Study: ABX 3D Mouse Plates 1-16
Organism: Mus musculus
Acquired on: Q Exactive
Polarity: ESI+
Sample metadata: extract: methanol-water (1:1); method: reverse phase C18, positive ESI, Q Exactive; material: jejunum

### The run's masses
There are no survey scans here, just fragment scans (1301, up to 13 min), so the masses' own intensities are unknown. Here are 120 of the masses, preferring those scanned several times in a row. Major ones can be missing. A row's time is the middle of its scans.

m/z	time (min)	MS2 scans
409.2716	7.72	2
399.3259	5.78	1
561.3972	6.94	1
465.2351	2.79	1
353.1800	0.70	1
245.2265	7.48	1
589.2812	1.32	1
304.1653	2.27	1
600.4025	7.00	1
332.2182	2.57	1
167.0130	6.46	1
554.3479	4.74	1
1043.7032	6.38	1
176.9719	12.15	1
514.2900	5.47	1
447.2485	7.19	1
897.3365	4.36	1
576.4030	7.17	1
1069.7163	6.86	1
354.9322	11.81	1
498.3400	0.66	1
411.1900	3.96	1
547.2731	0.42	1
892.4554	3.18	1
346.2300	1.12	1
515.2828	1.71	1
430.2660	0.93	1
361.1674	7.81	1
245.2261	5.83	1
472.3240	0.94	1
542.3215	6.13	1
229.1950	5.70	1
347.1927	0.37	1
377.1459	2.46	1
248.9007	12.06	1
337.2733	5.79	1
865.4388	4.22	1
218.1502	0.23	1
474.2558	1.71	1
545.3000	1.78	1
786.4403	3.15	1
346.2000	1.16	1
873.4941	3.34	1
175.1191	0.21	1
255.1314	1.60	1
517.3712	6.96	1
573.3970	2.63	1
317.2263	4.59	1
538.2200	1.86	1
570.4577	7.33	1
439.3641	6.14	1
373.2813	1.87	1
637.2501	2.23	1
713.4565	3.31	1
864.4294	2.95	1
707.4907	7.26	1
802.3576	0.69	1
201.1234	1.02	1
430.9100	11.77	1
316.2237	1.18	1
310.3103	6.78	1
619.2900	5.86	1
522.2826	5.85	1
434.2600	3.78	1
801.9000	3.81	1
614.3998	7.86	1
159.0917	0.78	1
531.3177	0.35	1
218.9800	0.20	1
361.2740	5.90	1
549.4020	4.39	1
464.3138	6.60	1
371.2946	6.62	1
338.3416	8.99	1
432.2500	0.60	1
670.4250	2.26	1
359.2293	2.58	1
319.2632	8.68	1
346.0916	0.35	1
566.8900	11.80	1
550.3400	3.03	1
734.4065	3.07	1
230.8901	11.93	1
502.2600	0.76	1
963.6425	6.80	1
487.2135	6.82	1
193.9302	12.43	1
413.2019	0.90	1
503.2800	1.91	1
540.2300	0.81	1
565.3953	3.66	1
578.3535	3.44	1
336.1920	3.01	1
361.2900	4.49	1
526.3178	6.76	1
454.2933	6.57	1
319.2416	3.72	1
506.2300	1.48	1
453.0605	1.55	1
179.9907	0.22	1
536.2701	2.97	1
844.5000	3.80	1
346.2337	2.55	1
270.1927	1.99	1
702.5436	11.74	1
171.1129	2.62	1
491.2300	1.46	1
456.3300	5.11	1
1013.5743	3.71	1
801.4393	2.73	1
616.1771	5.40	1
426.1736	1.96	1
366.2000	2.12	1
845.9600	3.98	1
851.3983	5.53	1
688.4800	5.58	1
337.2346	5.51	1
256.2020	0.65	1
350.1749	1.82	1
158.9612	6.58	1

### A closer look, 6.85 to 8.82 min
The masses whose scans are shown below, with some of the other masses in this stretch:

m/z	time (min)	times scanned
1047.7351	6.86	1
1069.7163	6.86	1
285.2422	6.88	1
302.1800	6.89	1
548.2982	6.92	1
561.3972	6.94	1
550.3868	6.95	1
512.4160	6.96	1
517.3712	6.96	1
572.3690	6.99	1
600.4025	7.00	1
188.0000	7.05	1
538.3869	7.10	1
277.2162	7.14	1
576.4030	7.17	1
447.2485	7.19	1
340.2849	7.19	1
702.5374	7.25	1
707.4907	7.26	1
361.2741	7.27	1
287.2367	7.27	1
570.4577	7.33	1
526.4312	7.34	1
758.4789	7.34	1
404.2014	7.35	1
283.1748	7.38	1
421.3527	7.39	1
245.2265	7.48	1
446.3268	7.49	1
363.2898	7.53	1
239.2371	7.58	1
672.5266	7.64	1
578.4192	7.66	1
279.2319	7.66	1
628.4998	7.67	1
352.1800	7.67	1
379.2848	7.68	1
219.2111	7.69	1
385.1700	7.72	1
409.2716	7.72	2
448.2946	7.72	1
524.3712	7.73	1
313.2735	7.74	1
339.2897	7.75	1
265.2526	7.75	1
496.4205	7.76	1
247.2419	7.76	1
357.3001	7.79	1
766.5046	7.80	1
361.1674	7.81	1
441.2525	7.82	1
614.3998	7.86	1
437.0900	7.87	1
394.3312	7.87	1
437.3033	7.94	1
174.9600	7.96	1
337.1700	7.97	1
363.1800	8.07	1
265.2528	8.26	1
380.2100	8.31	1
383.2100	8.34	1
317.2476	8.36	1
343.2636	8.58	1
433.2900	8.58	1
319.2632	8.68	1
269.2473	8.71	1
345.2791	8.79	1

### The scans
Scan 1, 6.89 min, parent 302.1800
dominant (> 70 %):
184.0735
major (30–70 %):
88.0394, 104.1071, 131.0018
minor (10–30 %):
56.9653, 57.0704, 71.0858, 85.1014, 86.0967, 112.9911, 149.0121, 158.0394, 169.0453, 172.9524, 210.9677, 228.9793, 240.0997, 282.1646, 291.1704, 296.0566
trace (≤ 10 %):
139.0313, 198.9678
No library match. No confident formula. Low-mass fragments fit 104.1071 C5H14NO+, 88.0394 C3H6NO2+, 86.0967 C5H12N+, 85.1014 C6H13+, 71.0858 C5H11+, 57.0704 C4H9+.

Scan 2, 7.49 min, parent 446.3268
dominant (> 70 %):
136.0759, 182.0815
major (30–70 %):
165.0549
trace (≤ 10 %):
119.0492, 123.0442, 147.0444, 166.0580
Composition C27H44NO4+; not identified further. Class: Carboxylic acids and derivatives.
Peak formulas, by exact mass: 182.0815 C9H12NO3+ | 165.0549 C9H9O3+ | 136.0759 C8H10NO+ | 123.0442 C7H7O2+ | 119.0492 C8H7O+

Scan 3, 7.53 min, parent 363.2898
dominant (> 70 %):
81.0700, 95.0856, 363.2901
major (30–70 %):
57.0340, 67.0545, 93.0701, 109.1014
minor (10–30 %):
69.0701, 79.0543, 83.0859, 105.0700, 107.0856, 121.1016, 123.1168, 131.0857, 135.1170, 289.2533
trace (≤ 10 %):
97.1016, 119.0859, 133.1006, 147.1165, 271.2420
Composition C23H39O3+; not identified further.
Peak formulas, by exact mass: 363.2901 precursor | 289.2533 C20H33O+ (C3H6O2 lost) | 271.2420 C20H31+ (C3H8O3 lost) | 147.1165 C11H15+ | 135.1170 C10H15+ | 133.1006 C10H13+ | 131.0857 C10H11+ | 123.1168 C9H15+ | 121.1016 C9H13+ | 119.0859 C9H11+ | 109.1014 C8H13+ | 107.0856 C8H11+ | 105.0700 C8H9+ | 97.1016 C7H13+ | 95.0856 C7H11+ | 93.0701 C7H9+ | 83.0859 C6H11+ | 81.0700 C6H9+ | 79.0543 C6H7+ | 69.0701 C5H9+ | 67.0545 C5H7+ | 57.0340 C3H5O+

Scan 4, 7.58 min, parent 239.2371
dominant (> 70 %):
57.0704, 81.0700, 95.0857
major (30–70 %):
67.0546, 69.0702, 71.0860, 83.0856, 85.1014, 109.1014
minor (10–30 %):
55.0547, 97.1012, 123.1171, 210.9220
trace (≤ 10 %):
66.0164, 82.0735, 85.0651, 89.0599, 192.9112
Composition C16H31O+; not identified further. Class: Fatty Acyls.
Peak formulas, by exact mass: 123.1171 C9H15+ | 109.1014 C8H13+ | 97.1012 C7H13+ | 95.0857 C7H11+ | 85.1014 C6H13+ | 85.0651 C5H9O+ | 83.0856 C6H11+ | 81.0700 C6H9+ | 71.0860 C5H11+ | 69.0702 C5H9+ | 67.0546 C5H7+ | 57.0704 C4H9+ | 55.0547 C4H7+

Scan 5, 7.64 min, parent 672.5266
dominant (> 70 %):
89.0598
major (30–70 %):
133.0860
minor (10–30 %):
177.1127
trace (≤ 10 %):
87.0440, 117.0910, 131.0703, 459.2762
C34H74NO11+; most likely C34H70O11 as [M+NH4]+. No structure assigned. Class: Organooxygen compounds.
Structure candidates for C34H70O11 [M+NH4]+, most likely first: CCCCCCCCCCCCCCOCCOCCOCCOCCOCCOCCOCCOCCOCCOCCO: 28% | CCCCCCCCCCCCC(C)OCCOCCOCCOCCOCCOCCOCCOCCOCCOCCO (in silico): 5% | not listed: 67%
Peak formulas, by exact mass: 177.1127 C8H17O4+ | 133.0860 C6H13O3+ | 89.0598 C4H9O2+

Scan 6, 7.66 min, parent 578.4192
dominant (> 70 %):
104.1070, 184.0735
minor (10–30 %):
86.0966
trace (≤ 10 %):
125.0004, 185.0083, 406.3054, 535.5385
Lipid: LPC 22:1 (C30H60NO7P, [M+H]+). Double-bond position and branching are not determined.
Peak formulas, by exact mass: 184.0735 C5H15NO4P+ | 125.0004 C2H6O4P+ | 104.1070 C5H14NO+ | 86.0966 C5H12N+

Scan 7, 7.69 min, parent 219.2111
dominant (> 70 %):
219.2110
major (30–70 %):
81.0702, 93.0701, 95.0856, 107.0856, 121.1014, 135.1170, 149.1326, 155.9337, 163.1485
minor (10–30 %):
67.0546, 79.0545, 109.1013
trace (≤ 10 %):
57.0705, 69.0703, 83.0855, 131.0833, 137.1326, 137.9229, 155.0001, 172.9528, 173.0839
Composition C16H27+; not identified further.
Peak formulas, by exact mass: 219.2110 precursor | 163.1485 C12H19+ (C4H8 lost) | 149.1326 C11H17+ (C5H10 lost) | 137.1326 C10H17+ (C6H10 lost) | 135.1170 C10H15+ (C6H12 lost) | 121.1014 C9H13+ (C7H14 lost) | 109.1013 C8H13+ | 107.0856 C8H11+ | 95.0856 C7H11+ | 93.0701 C7H9+ | 83.0855 C6H11+ | 81.0702 C6H9+ | 79.0545 C6H7+ | 69.0703 C5H9+ | 67.0546 C5H7+ | 57.0705 C4H9+

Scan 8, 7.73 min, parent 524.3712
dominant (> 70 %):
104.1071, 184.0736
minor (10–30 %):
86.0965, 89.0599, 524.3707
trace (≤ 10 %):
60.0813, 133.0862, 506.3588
Level 3: LPC 18:0 | C26H54NO7P | [M+H]+.
Peak formulas, by exact mass: 524.3707 precursor | 184.0736 C5H15NO4P+ | 104.1071 C5H14NO+ | 86.0965 C5H12N+

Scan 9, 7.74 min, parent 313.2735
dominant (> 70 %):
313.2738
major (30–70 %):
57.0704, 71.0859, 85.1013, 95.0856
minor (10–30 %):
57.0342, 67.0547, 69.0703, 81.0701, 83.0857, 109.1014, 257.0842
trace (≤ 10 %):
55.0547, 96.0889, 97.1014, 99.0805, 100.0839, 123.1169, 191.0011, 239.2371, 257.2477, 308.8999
Composition C19H37O3+; not identified further. Class: Glycerolipids.
Peak formulas, by exact mass: 313.2738 precursor | 257.2477 C16H33O2+ (C3H4O lost) | 239.2371 C16H31O+ (C3H6O2 lost) | 123.1169 C9H15+ | 109.1014 C8H13+ | 97.1014 C7H13+ | 95.0856 C7H11+ | 85.1013 C6H13+ | 83.0857 C6H11+ | 81.0701 C6H9+ | 71.0859 C5H11+ | 69.0703 C5H9+ | 67.0547 C5H7+ | 57.0704 C4H9+ | 57.0342 C3H5O+ | 55.0547 C4H7+

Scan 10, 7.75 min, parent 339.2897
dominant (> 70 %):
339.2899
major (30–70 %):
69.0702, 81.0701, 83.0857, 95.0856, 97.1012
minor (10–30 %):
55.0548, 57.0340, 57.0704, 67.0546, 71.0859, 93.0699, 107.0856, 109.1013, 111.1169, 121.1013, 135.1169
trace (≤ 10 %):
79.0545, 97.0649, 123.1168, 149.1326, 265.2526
Composition C21H39O3+; not identified further. Class: Glycerolipids.
Peak formulas, by exact mass: 339.2899 precursor | 265.2526 C18H33O+ (C3H6O2 lost) | 149.1326 C11H17+ | 135.1169 C10H15+ | 123.1168 C9H15+ | 121.1013 C9H13+ | 111.1169 C8H15+ | 109.1013 C8H13+ | 107.0856 C8H11+ | 97.1012 C7H13+ | 97.0649 C6H9O+ | 95.0856 C7H11+ | 93.0699 C7H9+ | 83.0857 C6H11+ | 81.0701 C6H9+ | 79.0545 C6H7+ | 71.0859 C5H11+ | 69.0702 C5H9+ | 67.0546 C5H7+ | 57.0704 C4H9+ | 57.0340 C3H5O+ | 55.0548 C4H7+

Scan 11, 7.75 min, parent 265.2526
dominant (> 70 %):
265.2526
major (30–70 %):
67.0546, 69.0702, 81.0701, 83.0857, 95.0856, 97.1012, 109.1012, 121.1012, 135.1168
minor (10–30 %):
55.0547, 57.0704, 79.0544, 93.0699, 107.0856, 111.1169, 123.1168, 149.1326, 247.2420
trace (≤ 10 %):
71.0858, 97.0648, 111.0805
Composition C18H33O+; not identified further. Class: Fatty Acyls.
Peak formulas, by exact mass: 265.2526 precursor | 247.2420 C18H31+ (H2O lost) | 149.1326 C11H17+ | 135.1168 C10H15+ | 123.1168 C9H15+ | 121.1012 C9H13+ | 111.1169 C8H15+ | 111.0805 C7H11O+ | 109.1012 C8H13+ | 107.0856 C8H11+ | 97.1012 C7H13+ | 97.0648 C6H9O+ | 95.0856 C7H11+ | 93.0699 C7H9+ | 83.0857 C6H11+ | 81.0701 C6H9+ | 79.0544 C6H7+ | 71.0858 C5H11+ | 69.0702 C5H9+ | 67.0546 C5H7+ | 57.0704 C4H9+ | 55.0547 C4H7+

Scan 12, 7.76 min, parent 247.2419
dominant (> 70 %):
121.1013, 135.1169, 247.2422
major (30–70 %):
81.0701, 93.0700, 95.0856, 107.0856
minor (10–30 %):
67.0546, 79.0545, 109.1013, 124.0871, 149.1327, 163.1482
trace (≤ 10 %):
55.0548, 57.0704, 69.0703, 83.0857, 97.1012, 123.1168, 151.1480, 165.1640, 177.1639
Composition C18H31+; not identified further.
Peak formulas, by exact mass: 247.2422 precursor | 177.1639 C13H21+ (C5H10 lost) | 165.1640 C12H21+ (C6H10 lost) | 163.1482 C12H19+ (C6H12 lost) | 151.1480 C11H19+ (C7H12 lost) | 149.1327 C11H17+ (C7H14 lost) | 135.1169 C10H15+ | 123.1168 C9H15+ | 121.1013 C9H13+ | 109.1013 C8H13+ | 107.0856 C8H11+ | 97.1012 C7H13+ | 95.0856 C7H11+ | 93.0700 C7H9+ | 83.0857 C6H11+ | 81.0701 C6H9+ | 79.0545 C6H7+ | 69.0703 C5H9+ | 67.0546 C5H7+ | 57.0704 C4H9+ | 55.0548 C4H7+

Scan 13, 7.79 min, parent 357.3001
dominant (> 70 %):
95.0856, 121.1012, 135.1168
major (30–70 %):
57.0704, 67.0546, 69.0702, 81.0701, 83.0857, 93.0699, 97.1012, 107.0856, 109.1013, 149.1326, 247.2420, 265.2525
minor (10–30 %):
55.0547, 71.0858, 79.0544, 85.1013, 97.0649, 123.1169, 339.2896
A weak lead: MG 18:1, C21H40O4, [M+H]+.
Peak formulas, by exact mass: 339.2896 C21H39O3+ (H2O lost) | 265.2525 C18H33O+ (C3H8O3 lost) | 247.2420 C18H31+ | 149.1326 C11H17+ | 135.1168 C10H15+ | 123.1169 C9H15+ | 121.1012 C9H13+ | 109.1013 C8H13+ | 107.0856 C8H11+ | 97.1012 C7H13+ | 97.0649 C6H9O+ | 95.0856 C7H11+ | 93.0699 C7H9+ | 85.1013 C6H13+ | 83.0857 C6H11+ | 81.0701 C6H9+ | 79.0544 C6H7+ | 71.0858 C5H11+ | 69.0702 C5H9+ | 67.0546 C5H7+ | 57.0704 C4H9+ | 55.0547 C4H7+

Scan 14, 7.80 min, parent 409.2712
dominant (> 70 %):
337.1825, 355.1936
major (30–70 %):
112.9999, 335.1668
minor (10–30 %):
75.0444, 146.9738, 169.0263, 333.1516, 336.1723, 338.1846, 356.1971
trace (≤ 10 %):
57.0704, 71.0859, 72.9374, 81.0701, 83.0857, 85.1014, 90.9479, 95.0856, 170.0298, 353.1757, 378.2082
Best ion formula, uncertain: C20H42O6P+. This scan alone may not settle the call. Much of the strong signal is not assigned to this ion.

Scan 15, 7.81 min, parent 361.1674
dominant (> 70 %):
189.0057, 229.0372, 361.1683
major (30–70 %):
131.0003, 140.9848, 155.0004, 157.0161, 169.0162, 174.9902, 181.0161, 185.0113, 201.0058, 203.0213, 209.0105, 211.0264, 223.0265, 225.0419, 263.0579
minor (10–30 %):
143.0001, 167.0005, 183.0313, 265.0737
Reads as metal adduct ion.

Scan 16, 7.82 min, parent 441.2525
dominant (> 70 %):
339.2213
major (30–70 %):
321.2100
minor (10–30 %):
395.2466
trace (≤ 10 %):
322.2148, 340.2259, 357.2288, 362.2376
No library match. Formula candidates: C20H43O6P2+ 0.27; C21H37N4O4S+ 0.08. Losses from the precursor: CH2O2 to 395.2466.

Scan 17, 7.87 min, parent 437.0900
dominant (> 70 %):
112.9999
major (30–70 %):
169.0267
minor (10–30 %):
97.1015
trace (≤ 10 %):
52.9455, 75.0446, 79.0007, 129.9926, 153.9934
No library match. Formula candidates: C23H18ClN2O5+ 0.29. Low-mass fragments fit 97.1015 C7H13+, 75.0446 C3H7O2+.

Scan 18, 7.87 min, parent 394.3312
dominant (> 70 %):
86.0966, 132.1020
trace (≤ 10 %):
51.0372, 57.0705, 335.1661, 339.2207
Likely the lipid FA 18:2 amide of leucine (C24H43NO3, [M+H]+).
Peak formulas, by exact mass: 132.1020 C6H14NO2+ | 86.0966 C5H12N+ | 57.0705 C4H9+

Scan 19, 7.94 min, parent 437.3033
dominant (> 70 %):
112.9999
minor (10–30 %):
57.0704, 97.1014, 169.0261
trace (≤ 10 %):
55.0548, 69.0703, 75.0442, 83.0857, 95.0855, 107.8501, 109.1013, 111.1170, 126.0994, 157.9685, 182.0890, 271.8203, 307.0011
C22H46O6P+; most likely C22H45O6P as [M+H]+. No structure assigned.
Structure candidates for C22H45O6P [M+H]+, most likely first: CCCCCCCCC=CCCCCCCCCOCC(O)COP(=O)(O)OC (in silico): 18% | not listed: 82%
Peak formulas, by exact mass: 169.0261 C4H10O5P+ | 112.9999 CH6O4P+ | 111.1170 C8H15+ | 109.1013 C8H13+ | 97.1014 C7H13+ | 95.0855 C7H11+ | 83.0857 C6H11+ | 75.0442 C3H7O2+ | 69.0703 C5H9+ | 57.0704 C4H9+

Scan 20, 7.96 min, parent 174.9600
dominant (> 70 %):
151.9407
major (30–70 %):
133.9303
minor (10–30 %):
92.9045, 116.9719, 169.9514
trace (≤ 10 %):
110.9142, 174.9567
Reads as inorganic or metal-containing ion.

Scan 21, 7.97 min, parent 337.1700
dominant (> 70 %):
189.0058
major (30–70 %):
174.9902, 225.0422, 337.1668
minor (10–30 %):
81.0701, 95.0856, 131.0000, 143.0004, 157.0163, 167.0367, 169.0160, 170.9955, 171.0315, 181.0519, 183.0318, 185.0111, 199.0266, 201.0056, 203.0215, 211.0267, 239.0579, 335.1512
Probably not a sample metabolite as such: nickel adduct ion, NiC15H35O2S+.

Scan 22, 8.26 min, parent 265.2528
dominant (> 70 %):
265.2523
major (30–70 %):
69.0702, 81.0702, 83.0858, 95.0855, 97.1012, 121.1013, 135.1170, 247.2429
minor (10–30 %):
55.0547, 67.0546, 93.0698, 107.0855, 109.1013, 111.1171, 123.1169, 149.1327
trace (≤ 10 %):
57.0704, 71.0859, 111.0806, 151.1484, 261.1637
FA 18:1, C18H34O2, [M+H-H2O]+ (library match). Compound class: fatty acid.
Peak formulas, by exact mass: 265.2523 precursor | 247.2429 C18H31+ (H2O lost) | 151.1484 C11H19+ | 149.1327 C11H17+ | 135.1170 C10H15+ | 123.1169 C9H15+ | 121.1013 C9H13+ | 111.1171 C8H15+ | 111.0806 C7H11O+ | 109.1013 C8H13+ | 107.0855 C8H11+ | 97.1012 C7H13+ | 95.0855 C7H11+ | 93.0698 C7H9+ | 83.0858 C6H11+ | 81.0702 C6H9+ | 71.0859 C5H11+ | 69.0702 C5H9+ | 67.0546 C5H7+ | 57.0704 C4H9+ | 55.0547 C4H7+

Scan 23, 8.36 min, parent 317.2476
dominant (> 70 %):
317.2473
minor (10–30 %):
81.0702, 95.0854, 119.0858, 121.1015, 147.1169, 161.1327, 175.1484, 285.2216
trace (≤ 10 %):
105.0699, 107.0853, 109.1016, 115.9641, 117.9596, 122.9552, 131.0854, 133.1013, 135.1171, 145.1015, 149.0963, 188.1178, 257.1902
Composition C21H33O2+; not identified further.
Peak formulas, by exact mass: 317.2473 precursor | 285.2216 C20H29O+ (CH4O lost) | 257.1902 C18H25O+ (C3H8O lost) | 175.1484 C13H19+ | 161.1327 C12H17+ | 149.0963 C10H13O+ | 147.1169 C11H15+ | 145.1015 C11H13+ | 135.1171 C10H15+ | 133.1013 C10H13+ | 131.0854 C10H11+ | 121.1015 C9H13+ | 119.0858 C9H11+ | 109.1016 C8H13+ | 107.0853 C8H11+ | 105.0699 C8H9+ | 95.0854 C7H11+ | 81.0702 C6H9+

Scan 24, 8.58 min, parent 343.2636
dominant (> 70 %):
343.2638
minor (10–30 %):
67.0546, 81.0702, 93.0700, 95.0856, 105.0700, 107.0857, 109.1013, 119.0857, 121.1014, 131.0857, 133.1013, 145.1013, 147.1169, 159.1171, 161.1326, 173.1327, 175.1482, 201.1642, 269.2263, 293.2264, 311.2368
Composition C23H35O2+; not identified further. Class: Fatty Acyls.
Peak formulas, by exact mass: 343.2638 precursor | 311.2368 C22H31O+ (CH4O lost) | 293.2264 C22H29+ | 269.2263 C20H29+ (C3H6O2 lost) | 201.1642 C15H21+ | 175.1482 C13H19+ | 173.1327 C13H17+ | 161.1326 C12H17+ | 159.1171 C12H15+ | 147.1169 C11H15+ | 145.1013 C11H13+ | 133.1013 C10H13+ | 131.0857 C10H11+ | 121.1014 C9H13+ | 119.0857 C9H11+ | 109.1013 C8H13+ | 107.0857 C8H11+ | 105.0700 C8H9+ | 95.0856 C7H11+ | 93.0700 C7H9+ | 81.0702 C6H9+ | 67.0546 C5H7+

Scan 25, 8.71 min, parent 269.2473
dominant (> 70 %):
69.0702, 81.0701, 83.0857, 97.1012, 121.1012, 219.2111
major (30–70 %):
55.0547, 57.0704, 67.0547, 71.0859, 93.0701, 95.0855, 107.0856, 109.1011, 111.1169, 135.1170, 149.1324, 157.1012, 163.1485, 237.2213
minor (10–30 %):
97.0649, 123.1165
Composition C17H33O2+; not identified further. Class: Fatty Acyls.
Structure candidates for C17H34O3 [M+H-H2O]+, most likely first: methyl 7-hydroxyhexadecanoate, CCCCCCCCCC(O)CCCCCC(=O)OC: 7% | methyl 10-hydroxyhexadecanoate, CCCCCCC(O)CCCCCCCCC(=O)OC: 7% | methyl 8-hydroxyhexadecanoate, CCCCCCCCC(O)CCCCCCC(=O)OC: 6% | methyl 6-hydroxyhexadecanoate, CCCCCCCCCCC(O)CCCCC(=O)OC: 5% | methyl 9-hydroxyhexadecanoate, CCCCCCCC(O)CCCCCCCC(=O)OC: 3% | not listed: 72%
Peak formulas, by exact mass: 237.2213 C16H29O+ (CH4O lost) | 219.2111 C16H27+ | 135.1170 C10H15+ | 123.1165 C9H15+ | 121.1012 C9H13+ | 111.1169 C8H15+ | 109.1011 C8H13+ | 107.0856 C8H11+ | 97.1012 C7H13+ | 97.0649 C6H9O+ | 95.0855 C7H11+ | 93.0701 C7H9+ | 83.0857 C6H11+ | 81.0701 C6H9+ | 71.0859 C5H11+ | 69.0702 C5H9+ | 67.0547 C5H7+ | 57.0704 C4H9+ | 55.0547 C4H7+

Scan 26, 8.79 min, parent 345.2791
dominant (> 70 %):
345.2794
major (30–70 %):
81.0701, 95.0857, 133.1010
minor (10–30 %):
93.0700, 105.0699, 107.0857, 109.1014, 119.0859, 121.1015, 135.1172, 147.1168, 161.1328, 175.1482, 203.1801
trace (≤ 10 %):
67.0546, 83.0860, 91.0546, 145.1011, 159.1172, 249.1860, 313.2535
Composition C23H37O2+; not identified further.
Peak formulas, by exact mass: 345.2794 precursor | 313.2535 C22H33O+ (CH4O lost) | 249.1860 C16H25O2+ (C7H12 lost) | 203.1801 C15H23+ | 175.1482 C13H19+ | 161.1328 C12H17+ | 159.1172 C12H15+ | 147.1168 C11H15+ | 145.1011 C11H13+ | 135.1172 C10H15+ | 133.1010 C10H13+ | 121.1015 C9H13+ | 119.0859 C9H11+ | 109.1014 C8H13+ | 107.0857 C8H11+ | 105.0699 C8H9+ | 95.0857 C7H11+ | 93.0700 C7H9+ | 91.0546 C7H7+ | 83.0860 C6H11+ | 81.0701 C6H9+ | 67.0546 C5H7+

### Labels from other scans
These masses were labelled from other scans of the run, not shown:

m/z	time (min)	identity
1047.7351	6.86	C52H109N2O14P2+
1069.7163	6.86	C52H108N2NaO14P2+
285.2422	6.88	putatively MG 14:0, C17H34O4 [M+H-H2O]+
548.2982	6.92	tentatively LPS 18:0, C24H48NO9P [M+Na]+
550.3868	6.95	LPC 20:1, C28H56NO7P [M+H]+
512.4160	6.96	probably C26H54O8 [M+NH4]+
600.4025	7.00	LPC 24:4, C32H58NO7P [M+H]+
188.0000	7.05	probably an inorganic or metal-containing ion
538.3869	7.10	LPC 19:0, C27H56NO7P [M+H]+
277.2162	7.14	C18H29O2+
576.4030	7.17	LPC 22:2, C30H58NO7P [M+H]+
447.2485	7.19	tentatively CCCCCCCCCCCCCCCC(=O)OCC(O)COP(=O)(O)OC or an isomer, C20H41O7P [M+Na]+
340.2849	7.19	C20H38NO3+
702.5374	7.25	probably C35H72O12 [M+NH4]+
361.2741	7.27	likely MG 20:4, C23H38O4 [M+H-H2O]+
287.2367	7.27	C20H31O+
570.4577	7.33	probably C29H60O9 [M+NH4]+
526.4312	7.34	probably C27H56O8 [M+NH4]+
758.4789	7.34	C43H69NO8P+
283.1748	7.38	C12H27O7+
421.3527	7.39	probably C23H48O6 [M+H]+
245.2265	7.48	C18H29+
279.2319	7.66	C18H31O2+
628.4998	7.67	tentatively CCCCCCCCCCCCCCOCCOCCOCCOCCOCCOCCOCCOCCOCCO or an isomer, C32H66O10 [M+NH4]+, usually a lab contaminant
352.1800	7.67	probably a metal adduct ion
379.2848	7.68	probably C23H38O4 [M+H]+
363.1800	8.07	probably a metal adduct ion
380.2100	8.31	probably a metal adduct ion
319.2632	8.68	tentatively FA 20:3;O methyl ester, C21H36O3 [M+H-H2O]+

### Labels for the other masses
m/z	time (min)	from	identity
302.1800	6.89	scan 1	not assigned
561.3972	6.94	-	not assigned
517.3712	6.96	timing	probably [M+Na]+ of the molecule that gives 512.4160 (C26H54O8)
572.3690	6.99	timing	probably [M+Na]+ of the molecule that gives 550.3868 (LPC 20:1)
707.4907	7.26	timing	probably [M+Na]+ of the molecule that gives 702.5374 (C35H72O12)
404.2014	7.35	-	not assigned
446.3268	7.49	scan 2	C27H44NO4+
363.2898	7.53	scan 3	C23H39O3+
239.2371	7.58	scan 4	C16H31O+
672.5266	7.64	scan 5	probably C34H70O11 [M+NH4]+, in a PEG-type series, so probably a contaminant
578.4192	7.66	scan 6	LPC 22:1, C30H60NO7P [M+H]+
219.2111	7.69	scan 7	C16H27+
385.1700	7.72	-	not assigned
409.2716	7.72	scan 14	tentatively C20H42O6P+ (the spectrum may be mixed)
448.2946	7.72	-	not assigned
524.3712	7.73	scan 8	LPC 18:0, C26H54NO7P [M+H]+
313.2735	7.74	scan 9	C19H37O3+
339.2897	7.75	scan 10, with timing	probably [M+H-H2O]+ of the molecule that gives 357.3001 (tentatively MG 18:1)
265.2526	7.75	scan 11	C18H33O+
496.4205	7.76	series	likely a PEG-type polymer or detergent, in a series 44.026 Da apart in neutral mass
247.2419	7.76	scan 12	C18H31+
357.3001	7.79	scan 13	tentatively MG 18:1, C21H40O4 [M+H]+
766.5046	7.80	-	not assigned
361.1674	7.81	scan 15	probably a metal adduct ion
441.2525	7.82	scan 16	not assigned
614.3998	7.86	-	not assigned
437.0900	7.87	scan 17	not assigned
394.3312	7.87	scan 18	likely FA 18:2 amide of leucine, C24H43NO3 [M+H]+
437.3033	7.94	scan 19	probably C22H45O6P [M+H]+
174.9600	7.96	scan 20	probably an inorganic or metal-containing ion
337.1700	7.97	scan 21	probably a nickel adduct ion
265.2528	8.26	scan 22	putatively FA 18:1, C18H34O2 [M+H-H2O]+
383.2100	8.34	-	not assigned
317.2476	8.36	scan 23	C21H33O2+
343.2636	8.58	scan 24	C23H35O2+
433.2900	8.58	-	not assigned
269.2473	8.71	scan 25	C17H33O2+
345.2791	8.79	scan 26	C23H37O2+

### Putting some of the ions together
- At 6.95 min, 2 masses probably come from one molecule, LPC 20:1 (C28H56NO7P): 550.3868 [M+H]+ and 572.3690 [M+Na]+.
- At 6.96 min, 2 masses probably come from one molecule, C26H54O8: 512.4160 [M+NH4]+ and 517.3712 [M+Na]+.
- At 7.25 min, 2 masses probably come from one molecule, C35H72O12: 702.5374 [M+NH4]+ and 707.4907 [M+Na]+.
- At 7.79 min, 2 masses probably come from one molecule, tentatively MG 18:1 (C21H40O4): 357.3001 [M+H]+ and 339.2897 [M+H-H2O]+.